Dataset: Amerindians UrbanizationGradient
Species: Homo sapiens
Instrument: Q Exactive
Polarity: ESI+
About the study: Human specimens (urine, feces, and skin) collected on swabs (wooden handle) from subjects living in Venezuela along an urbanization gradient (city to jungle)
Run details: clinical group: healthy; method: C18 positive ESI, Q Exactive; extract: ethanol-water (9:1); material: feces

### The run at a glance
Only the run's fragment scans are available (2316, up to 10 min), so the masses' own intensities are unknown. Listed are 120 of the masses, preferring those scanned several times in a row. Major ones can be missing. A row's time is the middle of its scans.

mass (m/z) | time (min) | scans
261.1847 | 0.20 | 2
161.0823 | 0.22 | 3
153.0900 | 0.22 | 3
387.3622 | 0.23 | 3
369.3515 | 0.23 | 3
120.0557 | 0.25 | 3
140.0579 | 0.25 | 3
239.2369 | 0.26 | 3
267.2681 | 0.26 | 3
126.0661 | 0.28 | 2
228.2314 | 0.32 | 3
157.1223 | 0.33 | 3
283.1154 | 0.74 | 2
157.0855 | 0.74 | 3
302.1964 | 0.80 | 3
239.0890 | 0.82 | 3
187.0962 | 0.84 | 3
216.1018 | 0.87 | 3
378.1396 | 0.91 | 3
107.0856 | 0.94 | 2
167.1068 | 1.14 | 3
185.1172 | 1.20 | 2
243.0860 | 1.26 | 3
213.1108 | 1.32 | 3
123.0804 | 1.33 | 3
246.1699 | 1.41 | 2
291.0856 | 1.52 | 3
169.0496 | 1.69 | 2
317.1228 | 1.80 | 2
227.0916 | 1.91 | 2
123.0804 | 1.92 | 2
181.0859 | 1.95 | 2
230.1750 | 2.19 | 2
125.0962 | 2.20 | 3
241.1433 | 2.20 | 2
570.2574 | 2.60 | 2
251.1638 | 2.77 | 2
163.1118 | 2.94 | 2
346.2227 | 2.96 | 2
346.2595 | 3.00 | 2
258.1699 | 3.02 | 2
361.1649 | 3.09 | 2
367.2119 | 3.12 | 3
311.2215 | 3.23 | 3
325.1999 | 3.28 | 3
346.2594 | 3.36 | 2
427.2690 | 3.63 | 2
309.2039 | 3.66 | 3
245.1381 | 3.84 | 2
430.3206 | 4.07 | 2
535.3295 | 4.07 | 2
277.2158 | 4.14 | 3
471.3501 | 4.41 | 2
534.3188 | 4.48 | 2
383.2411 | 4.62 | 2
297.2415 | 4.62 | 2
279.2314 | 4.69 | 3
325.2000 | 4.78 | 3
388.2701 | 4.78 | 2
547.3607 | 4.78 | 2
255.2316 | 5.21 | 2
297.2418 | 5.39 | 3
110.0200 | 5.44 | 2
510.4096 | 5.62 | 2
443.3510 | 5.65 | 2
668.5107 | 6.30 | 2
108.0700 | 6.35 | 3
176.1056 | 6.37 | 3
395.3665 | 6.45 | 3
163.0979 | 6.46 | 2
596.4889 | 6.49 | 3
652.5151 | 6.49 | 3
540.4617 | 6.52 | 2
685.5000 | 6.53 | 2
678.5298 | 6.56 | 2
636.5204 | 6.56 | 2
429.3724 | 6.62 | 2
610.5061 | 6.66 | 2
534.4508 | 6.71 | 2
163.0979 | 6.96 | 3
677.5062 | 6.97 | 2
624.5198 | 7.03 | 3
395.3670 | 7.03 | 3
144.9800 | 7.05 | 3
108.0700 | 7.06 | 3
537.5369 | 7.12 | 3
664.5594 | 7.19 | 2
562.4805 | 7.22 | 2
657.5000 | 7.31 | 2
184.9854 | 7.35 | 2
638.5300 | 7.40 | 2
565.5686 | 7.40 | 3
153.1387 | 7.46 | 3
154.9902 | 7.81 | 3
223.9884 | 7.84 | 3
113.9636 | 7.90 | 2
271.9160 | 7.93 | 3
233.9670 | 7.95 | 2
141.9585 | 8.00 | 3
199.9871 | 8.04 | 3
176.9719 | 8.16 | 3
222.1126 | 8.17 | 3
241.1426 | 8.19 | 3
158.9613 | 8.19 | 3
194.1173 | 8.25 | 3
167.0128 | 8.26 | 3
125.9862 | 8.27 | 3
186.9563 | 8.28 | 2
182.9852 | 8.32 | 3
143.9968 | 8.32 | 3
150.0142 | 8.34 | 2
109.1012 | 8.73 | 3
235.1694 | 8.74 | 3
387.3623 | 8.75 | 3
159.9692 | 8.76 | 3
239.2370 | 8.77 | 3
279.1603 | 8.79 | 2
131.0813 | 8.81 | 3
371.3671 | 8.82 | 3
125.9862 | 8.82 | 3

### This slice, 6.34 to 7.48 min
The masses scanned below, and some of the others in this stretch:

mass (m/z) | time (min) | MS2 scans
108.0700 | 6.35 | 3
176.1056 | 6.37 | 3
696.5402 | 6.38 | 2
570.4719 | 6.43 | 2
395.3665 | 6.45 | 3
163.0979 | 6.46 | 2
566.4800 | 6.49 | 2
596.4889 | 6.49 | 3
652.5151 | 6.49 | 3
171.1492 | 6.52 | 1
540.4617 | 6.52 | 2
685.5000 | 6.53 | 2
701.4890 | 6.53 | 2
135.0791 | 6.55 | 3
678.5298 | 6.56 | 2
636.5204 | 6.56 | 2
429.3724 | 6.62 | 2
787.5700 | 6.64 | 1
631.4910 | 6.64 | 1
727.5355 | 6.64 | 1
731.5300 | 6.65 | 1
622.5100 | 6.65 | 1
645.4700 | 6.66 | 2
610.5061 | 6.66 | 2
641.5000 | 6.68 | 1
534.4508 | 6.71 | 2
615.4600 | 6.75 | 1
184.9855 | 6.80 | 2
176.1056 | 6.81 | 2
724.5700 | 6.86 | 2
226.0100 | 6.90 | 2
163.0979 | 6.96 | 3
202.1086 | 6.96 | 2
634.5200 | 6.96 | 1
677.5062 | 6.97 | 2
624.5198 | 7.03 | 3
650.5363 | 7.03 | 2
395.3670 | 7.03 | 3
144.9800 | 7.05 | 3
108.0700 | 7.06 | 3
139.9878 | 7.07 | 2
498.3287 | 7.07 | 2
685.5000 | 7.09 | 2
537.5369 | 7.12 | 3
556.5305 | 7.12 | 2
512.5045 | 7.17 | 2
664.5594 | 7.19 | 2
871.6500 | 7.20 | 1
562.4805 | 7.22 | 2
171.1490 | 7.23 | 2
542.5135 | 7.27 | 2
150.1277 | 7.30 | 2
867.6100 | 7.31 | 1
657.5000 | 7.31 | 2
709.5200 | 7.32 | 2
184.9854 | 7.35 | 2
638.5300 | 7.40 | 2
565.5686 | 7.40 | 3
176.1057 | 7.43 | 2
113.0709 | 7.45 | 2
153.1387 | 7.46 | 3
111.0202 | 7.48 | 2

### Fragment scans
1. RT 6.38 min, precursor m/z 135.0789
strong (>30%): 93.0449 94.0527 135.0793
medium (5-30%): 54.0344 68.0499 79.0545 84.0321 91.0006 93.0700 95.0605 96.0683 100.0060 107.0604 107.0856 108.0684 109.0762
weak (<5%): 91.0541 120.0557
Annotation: Neutral losses: HCN to 108.0684. Low-mass fragments fit 107.0856 C8H11+, 107.0604 C6H7N2+, 95.0605 C5H7N2+, 93.0700 C7H9+, 93.0449 C5H5N2+, 91.0541 C7H7+, 79.0545 C6H7+, 68.0499 C4H6N+. Formula: undetermined. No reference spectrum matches.

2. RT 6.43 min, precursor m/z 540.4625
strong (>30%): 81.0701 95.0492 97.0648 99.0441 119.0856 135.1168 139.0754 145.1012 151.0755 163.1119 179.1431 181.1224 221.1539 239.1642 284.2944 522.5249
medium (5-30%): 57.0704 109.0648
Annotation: Best ion formula, uncertain: C32H62NO5+. This ion alone may not settle the call. (p = 0.67).
Annotated peaks:
  57.0704 C4H9+
  81.0701 C6H9+
  95.0492 C6H7O+
  97.0648 C6H9O+
  99.0441 C5H7O2+
  109.0648 C7H9O+
  119.0856 C9H11+
  139.0754 C8H11O2+
  145.1012 C11H13+
  151.0755 C9H11O2+
  163.1119 C11H15O+
  179.1431 C12H19O+
  181.1224 C11H17O2+
  221.1539 C14H21O2+
  239.1642 C14H23O3+
  284.2944 C18H38NO+

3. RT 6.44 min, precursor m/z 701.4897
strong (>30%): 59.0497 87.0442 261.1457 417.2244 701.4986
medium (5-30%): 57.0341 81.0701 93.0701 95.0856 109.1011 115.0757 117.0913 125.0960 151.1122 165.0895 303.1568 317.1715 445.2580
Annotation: Low-mass fragments fit 151.1122 C10H15O+, 117.0913 C6H13O2+, 115.0757 C6H11O2+, 109.1011 C8H13+, 95.0856 C7H11+, 93.0701 C7H9+, 87.0442 C4H7O2+, 81.0701 C6H9+, 59.0497 C3H7O+, 57.0341 C3H5O+. Formula: undetermined. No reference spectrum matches.

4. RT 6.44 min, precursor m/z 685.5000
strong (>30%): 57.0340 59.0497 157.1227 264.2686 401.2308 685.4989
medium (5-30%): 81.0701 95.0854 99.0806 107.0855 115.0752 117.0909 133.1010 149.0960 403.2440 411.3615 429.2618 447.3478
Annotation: Low-mass fragments fit 157.1227 C9H17O2+, 107.0855 C8H11+, 99.0806 C6H11O+, 95.0854 C7H11+, 81.0701 C6H9+, 59.0497 C3H7O+, 57.0340 C3H5O+. Formula candidates: C37H69N2O9+ 0.17. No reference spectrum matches.

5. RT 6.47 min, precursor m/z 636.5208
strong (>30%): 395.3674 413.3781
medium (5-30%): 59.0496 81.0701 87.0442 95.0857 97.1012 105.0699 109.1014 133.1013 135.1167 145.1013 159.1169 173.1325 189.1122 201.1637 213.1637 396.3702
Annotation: Best ion formula, uncertain: C38H70NO6+. (p = 0.81).
Annotated peaks:
  59.0496 C3H7O+
  81.0701 C6H9+
  87.0442 C4H7O2+
  95.0857 C7H11+
  97.1012 C7H13+
  105.0699 C8H9+
  109.1014 C8H13+
  145.1013 C11H13+
  159.1169 C12H15+
  173.1325 C13H17+
  189.1122 C9H17O4+
  201.1637 C15H21+
  213.1637 C16H21+
  413.3781 C29H49O+

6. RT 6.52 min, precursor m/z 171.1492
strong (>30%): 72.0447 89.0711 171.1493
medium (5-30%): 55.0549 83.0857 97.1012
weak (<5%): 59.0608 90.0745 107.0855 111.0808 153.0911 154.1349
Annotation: C9H19N2O+; most likely C9H18N2O as [M+H]+. No structure assigned. (p = 0.89).
Candidates for C9H18N2O [M+H]+, with the chance of each:
  0.28 3-Cyclohexyl-1,1-dimethylurea, CN(C)C(=O)NC1CCCCC1
  0.72 something else
Annotated peaks:
  55.0549 C4H7+
  72.0447 C3H6NO+
  83.0857 C6H11+
  89.0711 C3H9N2O+
  97.1012 C7H13+
  171.1493 C9H19N2O+ (precursor)

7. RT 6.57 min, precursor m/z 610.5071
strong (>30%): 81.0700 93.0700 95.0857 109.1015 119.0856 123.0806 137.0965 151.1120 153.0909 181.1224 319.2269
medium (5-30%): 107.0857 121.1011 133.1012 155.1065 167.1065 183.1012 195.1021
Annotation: Best ion formula, uncertain: C36H68NO6+. A better scan would help confirm this. (p = 0.63).
Annotated peaks:
  81.0700 C6H9+
  93.0700 C7H9+
  95.0857 C7H11+
  107.0857 C8H11+
  109.1015 C8H13+
  119.0856 C9H11+
  137.0965 C9H13O+
  151.1120 C10H15O+
  153.0909 C9H13O2+
  155.1065 C9H15O2+
  167.1065 C10H15O2+
  181.1224 C11H17O2+
  183.1012 C10H15O3+
  195.1021 C11H15O3+
  319.2269 C20H31O3+

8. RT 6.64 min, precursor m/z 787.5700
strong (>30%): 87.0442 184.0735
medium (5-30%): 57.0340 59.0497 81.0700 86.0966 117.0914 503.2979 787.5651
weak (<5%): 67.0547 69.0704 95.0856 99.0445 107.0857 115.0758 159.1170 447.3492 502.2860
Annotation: Low-mass fragments fit 117.0914 C6H13O2+, 87.0442 C4H7O2+, 86.0966 C5H12N+, 81.0700 C6H9+, 59.0497 C3H7O+, 57.0340 C3H5O+. Formula: undetermined. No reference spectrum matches.

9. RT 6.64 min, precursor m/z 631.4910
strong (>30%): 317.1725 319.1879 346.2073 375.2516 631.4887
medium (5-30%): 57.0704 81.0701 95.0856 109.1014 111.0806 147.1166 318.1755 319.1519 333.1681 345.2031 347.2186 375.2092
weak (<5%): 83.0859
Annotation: Low-mass fragments fit 111.0806 C7H11O+, 109.1014 C8H13+, 95.0856 C7H11+, 83.0859 C6H11+, 81.0701 C6H9+, 57.0704 C4H9+. Formula: undetermined. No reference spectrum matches.

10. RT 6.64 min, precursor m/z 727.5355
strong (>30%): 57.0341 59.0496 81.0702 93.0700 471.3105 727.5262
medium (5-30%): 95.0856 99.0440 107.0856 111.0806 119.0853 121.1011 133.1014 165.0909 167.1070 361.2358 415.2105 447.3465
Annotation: Low-mass fragments fit 119.0853 C9H11+, 111.0806 C7H11O+, 107.0856 C8H11+, 95.0856 C7H11+, 93.0700 C7H9+, 81.0702 C6H9+, 59.0496 C3H7O+, 57.0341 C3H5O+. Formula: undetermined. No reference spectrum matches.

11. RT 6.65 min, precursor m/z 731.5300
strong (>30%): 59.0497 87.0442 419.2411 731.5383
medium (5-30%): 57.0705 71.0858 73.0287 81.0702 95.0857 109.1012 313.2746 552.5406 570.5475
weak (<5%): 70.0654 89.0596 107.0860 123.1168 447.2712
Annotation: Low-mass fragments fit 109.1012 C8H13+, 95.0857 C7H11+, 87.0442 C4H7O2+, 81.0702 C6H9+, 73.0287 C3H5O2+, 71.0858 C5H11+, 59.0497 C3H7O+, 57.0705 C4H9+. Formula: undetermined. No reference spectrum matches.

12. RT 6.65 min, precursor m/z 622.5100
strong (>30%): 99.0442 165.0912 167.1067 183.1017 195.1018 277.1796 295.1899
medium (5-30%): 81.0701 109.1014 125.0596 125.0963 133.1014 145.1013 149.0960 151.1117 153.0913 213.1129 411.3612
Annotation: Low-mass fragments fit 145.1013 C11H13+, 109.1014 C8H13+, 81.0701 C6H9+. Formula: undetermined. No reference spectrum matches.

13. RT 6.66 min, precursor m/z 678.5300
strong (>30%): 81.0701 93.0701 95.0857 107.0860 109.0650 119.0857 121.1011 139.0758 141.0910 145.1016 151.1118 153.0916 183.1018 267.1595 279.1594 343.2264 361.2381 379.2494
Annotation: Best ion formula, uncertain: C40H72NO7+. (p = 0.72).
Annotated peaks:
  81.0701 C6H9+
  93.0701 C7H9+
  95.0857 C7H11+
  107.0860 C8H11+
  109.0650 C7H9O+
  119.0857 C9H11+
  139.0758 C8H11O2+
  141.0910 C8H13O2+
  145.1016 C11H13+
  151.1118 C10H15O+
  153.0916 C9H13O2+
  183.1018 C10H15O3+
  267.1595 C15H23O4+
  279.1594 C16H23O4+
  343.2264 C22H31O3+
  361.2381 C22H33O4+
  379.2494 C22H35O5+

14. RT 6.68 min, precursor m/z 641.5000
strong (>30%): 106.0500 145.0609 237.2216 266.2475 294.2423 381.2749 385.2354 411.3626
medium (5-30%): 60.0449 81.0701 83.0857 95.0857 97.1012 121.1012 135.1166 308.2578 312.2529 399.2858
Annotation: Low-mass fragments fit 145.0609 C5H9N2O3+, 106.0500 C3H8NO3+, 97.1012 C7H13+, 95.0857 C7H11+, 83.0857 C6H11+, 81.0701 C6H9+, 60.0449 C2H6NO+. Formula candidates: C38H65N4O4+ 0.14. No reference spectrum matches.

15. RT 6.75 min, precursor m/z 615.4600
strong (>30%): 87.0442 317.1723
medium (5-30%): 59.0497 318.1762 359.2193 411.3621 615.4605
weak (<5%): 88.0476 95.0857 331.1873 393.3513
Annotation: Low-mass fragments fit 87.0442 C4H7O2+, 59.0497 C3H7O+. Formula candidates: C36H64NaO6+ 0.25. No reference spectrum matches.

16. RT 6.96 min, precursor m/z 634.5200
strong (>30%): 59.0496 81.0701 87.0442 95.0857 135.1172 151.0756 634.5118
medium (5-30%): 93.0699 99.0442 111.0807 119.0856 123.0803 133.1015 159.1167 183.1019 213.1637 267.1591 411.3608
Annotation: Formula candidates: C42H68NO3+ 0.79. Under C42H68NO3+: fragment formulas: 411.3608 C29H47O+, 213.1637 C16H21+, 183.1019 C10H15O3+, 159.1167 C12H15+, 151.0756 C9H11O2+, 119.0856 C9H11+, 111.0807 C7H11O+, 99.0442 C5H7O2+, 95.0857 C7H11+, 93.0699 C7H9+, 87.0442 C4H7O2+, 81.0701 C6H9+, 59.0496 C3H7O+. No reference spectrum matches.

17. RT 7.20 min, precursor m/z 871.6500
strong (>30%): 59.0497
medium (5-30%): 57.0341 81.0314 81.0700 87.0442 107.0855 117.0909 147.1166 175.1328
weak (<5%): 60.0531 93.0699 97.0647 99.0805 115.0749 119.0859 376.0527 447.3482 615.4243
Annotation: Low-mass fragments fit 107.0855 C8H11+, 87.0442 C4H7O2+, 81.0700 C6H9+, 59.0497 C3H7O+, 57.0341 C3H5O+. Formula: undetermined. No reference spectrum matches.

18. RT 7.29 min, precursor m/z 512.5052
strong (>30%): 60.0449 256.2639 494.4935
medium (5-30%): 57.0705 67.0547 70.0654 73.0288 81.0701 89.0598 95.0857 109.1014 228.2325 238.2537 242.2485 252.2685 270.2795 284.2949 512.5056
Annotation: Likely the lipid Cer 32:0;O2 (C32H65NO3, [M+H]+). (p = 0.86).
Annotated peaks:
  57.0705 C4H9+
  60.0449 C2H6NO+
  67.0547 C5H7+
  70.0654 C4H8N+
  73.0288 C3H5O2+
  81.0701 C6H9+
  95.0857 C7H11+
  109.1014 C8H13+
  228.2325 C14H30NO+
  238.2537 C16H32N+
  242.2485 C15H32NO+
  252.2685 C17H34N+
  256.2639 C16H34NO+
  270.2795 C17H36NO+
  284.2949 C18H38NO+
  494.4935 C32H64NO2+
  512.5056 C32H66NO3+ (precursor)

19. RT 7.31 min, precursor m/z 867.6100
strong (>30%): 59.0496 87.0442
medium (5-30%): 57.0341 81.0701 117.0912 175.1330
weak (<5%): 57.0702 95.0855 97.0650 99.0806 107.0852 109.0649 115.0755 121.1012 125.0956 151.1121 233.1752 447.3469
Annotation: Low-mass fragments fit 117.0912 C6H13O2+, 87.0442 C4H7O2+, 81.0701 C6H9+, 59.0496 C3H7O+, 57.0341 C3H5O+. Formula: undetermined. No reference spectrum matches.

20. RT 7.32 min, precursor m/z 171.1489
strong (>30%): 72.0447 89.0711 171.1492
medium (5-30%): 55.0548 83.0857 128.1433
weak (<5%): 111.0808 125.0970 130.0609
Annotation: C9H19N2O+; most likely C9H18N2O as [M+H]+. No structure assigned. (p = 0.90).
Candidates for C9H18N2O [M+H]+, with the chance of each:
  0.28 3-Cyclohexyl-1,1-dimethylurea, CN(C)C(=O)NC1CCCCC1
  0.72 something else
Annotated peaks:
  55.0548 C4H7+
  72.0447 C3H6NO+
  83.0857 C6H11+
  89.0711 C3H9N2O+
  128.1433 C8H18N+
  171.1492 C9H19N2O+ (precursor)

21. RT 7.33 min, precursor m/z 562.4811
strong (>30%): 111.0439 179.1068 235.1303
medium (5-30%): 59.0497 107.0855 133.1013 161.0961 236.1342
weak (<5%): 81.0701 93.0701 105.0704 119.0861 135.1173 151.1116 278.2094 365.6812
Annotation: A weak lead: Cer 33:1;O3, C33H65NO4, [M+Na]+. A better scan would help confirm this. (p = 0.62).
Annotated peaks:
  59.0497 C3H7O+
  93.0701 C7H9+
  105.0704 C8H9+
  107.0855 C8H11+
  111.0439 C6H7O2+
  119.0861 C9H11+
  161.0961 C11H13O+
  179.1068 C11H15O2+
  235.1303 C12H20NaO3+

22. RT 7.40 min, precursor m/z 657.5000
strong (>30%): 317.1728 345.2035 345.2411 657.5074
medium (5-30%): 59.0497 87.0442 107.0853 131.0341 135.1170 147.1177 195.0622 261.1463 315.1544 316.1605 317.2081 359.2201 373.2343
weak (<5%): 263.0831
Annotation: Low-mass fragments fit 107.0853 C8H11+, 87.0442 C4H7O2+, 59.0497 C3H7O+. Formula: undetermined. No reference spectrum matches.

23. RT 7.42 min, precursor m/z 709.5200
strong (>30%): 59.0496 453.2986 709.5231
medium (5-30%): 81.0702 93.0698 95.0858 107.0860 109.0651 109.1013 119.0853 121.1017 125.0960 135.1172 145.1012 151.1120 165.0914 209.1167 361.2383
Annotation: Low-mass fragments fit 151.1120 C10H15O+, 145.1012 C11H13+, 119.0853 C9H11+, 109.1013 C8H13+, 109.0651 C7H9O+, 107.0860 C8H11+, 95.0858 C7H11+, 93.0698 C7H9+, 81.0702 C6H9+, 59.0496 C3H7O+. Formula candidates: C48H69O4+ 0.43. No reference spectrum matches.

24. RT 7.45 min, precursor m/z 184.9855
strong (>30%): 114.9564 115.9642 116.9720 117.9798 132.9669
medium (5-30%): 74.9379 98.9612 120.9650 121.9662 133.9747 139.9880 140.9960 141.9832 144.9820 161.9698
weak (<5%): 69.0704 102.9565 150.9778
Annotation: Likely inorganic or metal-containing ion. (p = 0.80)

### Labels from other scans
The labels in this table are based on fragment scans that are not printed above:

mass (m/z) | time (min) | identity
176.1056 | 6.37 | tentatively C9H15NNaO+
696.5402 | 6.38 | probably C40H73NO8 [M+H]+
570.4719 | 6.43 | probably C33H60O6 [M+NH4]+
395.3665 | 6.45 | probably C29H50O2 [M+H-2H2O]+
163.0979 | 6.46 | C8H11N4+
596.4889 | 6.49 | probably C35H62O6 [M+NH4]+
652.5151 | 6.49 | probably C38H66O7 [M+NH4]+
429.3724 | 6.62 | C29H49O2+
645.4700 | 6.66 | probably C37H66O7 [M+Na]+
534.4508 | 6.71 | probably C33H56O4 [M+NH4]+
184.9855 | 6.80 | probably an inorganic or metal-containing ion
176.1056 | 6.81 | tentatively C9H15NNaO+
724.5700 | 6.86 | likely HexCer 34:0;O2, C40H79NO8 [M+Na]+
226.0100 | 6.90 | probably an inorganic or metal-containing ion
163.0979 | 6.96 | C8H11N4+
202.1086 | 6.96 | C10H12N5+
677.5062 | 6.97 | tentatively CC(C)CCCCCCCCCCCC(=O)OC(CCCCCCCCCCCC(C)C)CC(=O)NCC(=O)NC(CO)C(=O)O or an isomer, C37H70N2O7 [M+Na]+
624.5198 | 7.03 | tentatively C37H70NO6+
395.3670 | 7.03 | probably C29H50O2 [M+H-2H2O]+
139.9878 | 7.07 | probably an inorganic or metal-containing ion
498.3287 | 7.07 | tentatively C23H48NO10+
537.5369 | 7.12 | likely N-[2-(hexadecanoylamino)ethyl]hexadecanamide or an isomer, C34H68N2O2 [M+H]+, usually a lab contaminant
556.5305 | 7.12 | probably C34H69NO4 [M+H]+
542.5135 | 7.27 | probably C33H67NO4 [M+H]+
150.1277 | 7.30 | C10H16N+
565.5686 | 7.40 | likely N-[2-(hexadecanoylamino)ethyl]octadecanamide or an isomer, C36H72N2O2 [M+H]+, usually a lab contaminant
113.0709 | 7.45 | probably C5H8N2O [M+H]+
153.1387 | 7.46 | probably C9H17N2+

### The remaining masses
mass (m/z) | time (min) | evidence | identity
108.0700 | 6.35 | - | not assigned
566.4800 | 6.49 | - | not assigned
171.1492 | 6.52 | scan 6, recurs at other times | probably C9H18N2O [M+H]+ (perhaps background, or a peak's tail)
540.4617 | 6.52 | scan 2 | tentatively C32H62NO5+
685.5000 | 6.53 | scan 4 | not assigned
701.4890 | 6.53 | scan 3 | not assigned
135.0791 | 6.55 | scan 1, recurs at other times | not assigned (perhaps background, or a peak's tail)
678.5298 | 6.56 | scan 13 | tentatively C40H72NO7+
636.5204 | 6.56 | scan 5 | tentatively C38H70NO6+
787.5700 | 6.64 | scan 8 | not assigned
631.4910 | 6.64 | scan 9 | not assigned
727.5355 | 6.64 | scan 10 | not assigned
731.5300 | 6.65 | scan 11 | not assigned
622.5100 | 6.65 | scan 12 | not assigned
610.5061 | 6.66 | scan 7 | tentatively C36H68NO6+
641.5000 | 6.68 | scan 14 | not assigned
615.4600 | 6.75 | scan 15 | not assigned
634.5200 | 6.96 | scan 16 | not assigned
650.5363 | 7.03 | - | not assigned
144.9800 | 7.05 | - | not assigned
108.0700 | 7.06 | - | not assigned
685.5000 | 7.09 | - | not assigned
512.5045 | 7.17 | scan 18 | likely Cer 32:0;O2, C32H65NO3 [M+H]+
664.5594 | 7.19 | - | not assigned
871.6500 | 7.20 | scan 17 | not assigned
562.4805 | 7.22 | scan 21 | tentatively Cer 33:1;O3, C33H65NO4 [M+Na]+
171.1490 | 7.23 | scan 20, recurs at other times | probably C9H18N2O [M+H]+ (perhaps background, or a peak's tail)
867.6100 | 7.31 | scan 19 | not assigned
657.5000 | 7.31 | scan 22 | not assigned
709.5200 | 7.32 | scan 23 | not assigned
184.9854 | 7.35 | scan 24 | probably an inorganic or metal-containing ion
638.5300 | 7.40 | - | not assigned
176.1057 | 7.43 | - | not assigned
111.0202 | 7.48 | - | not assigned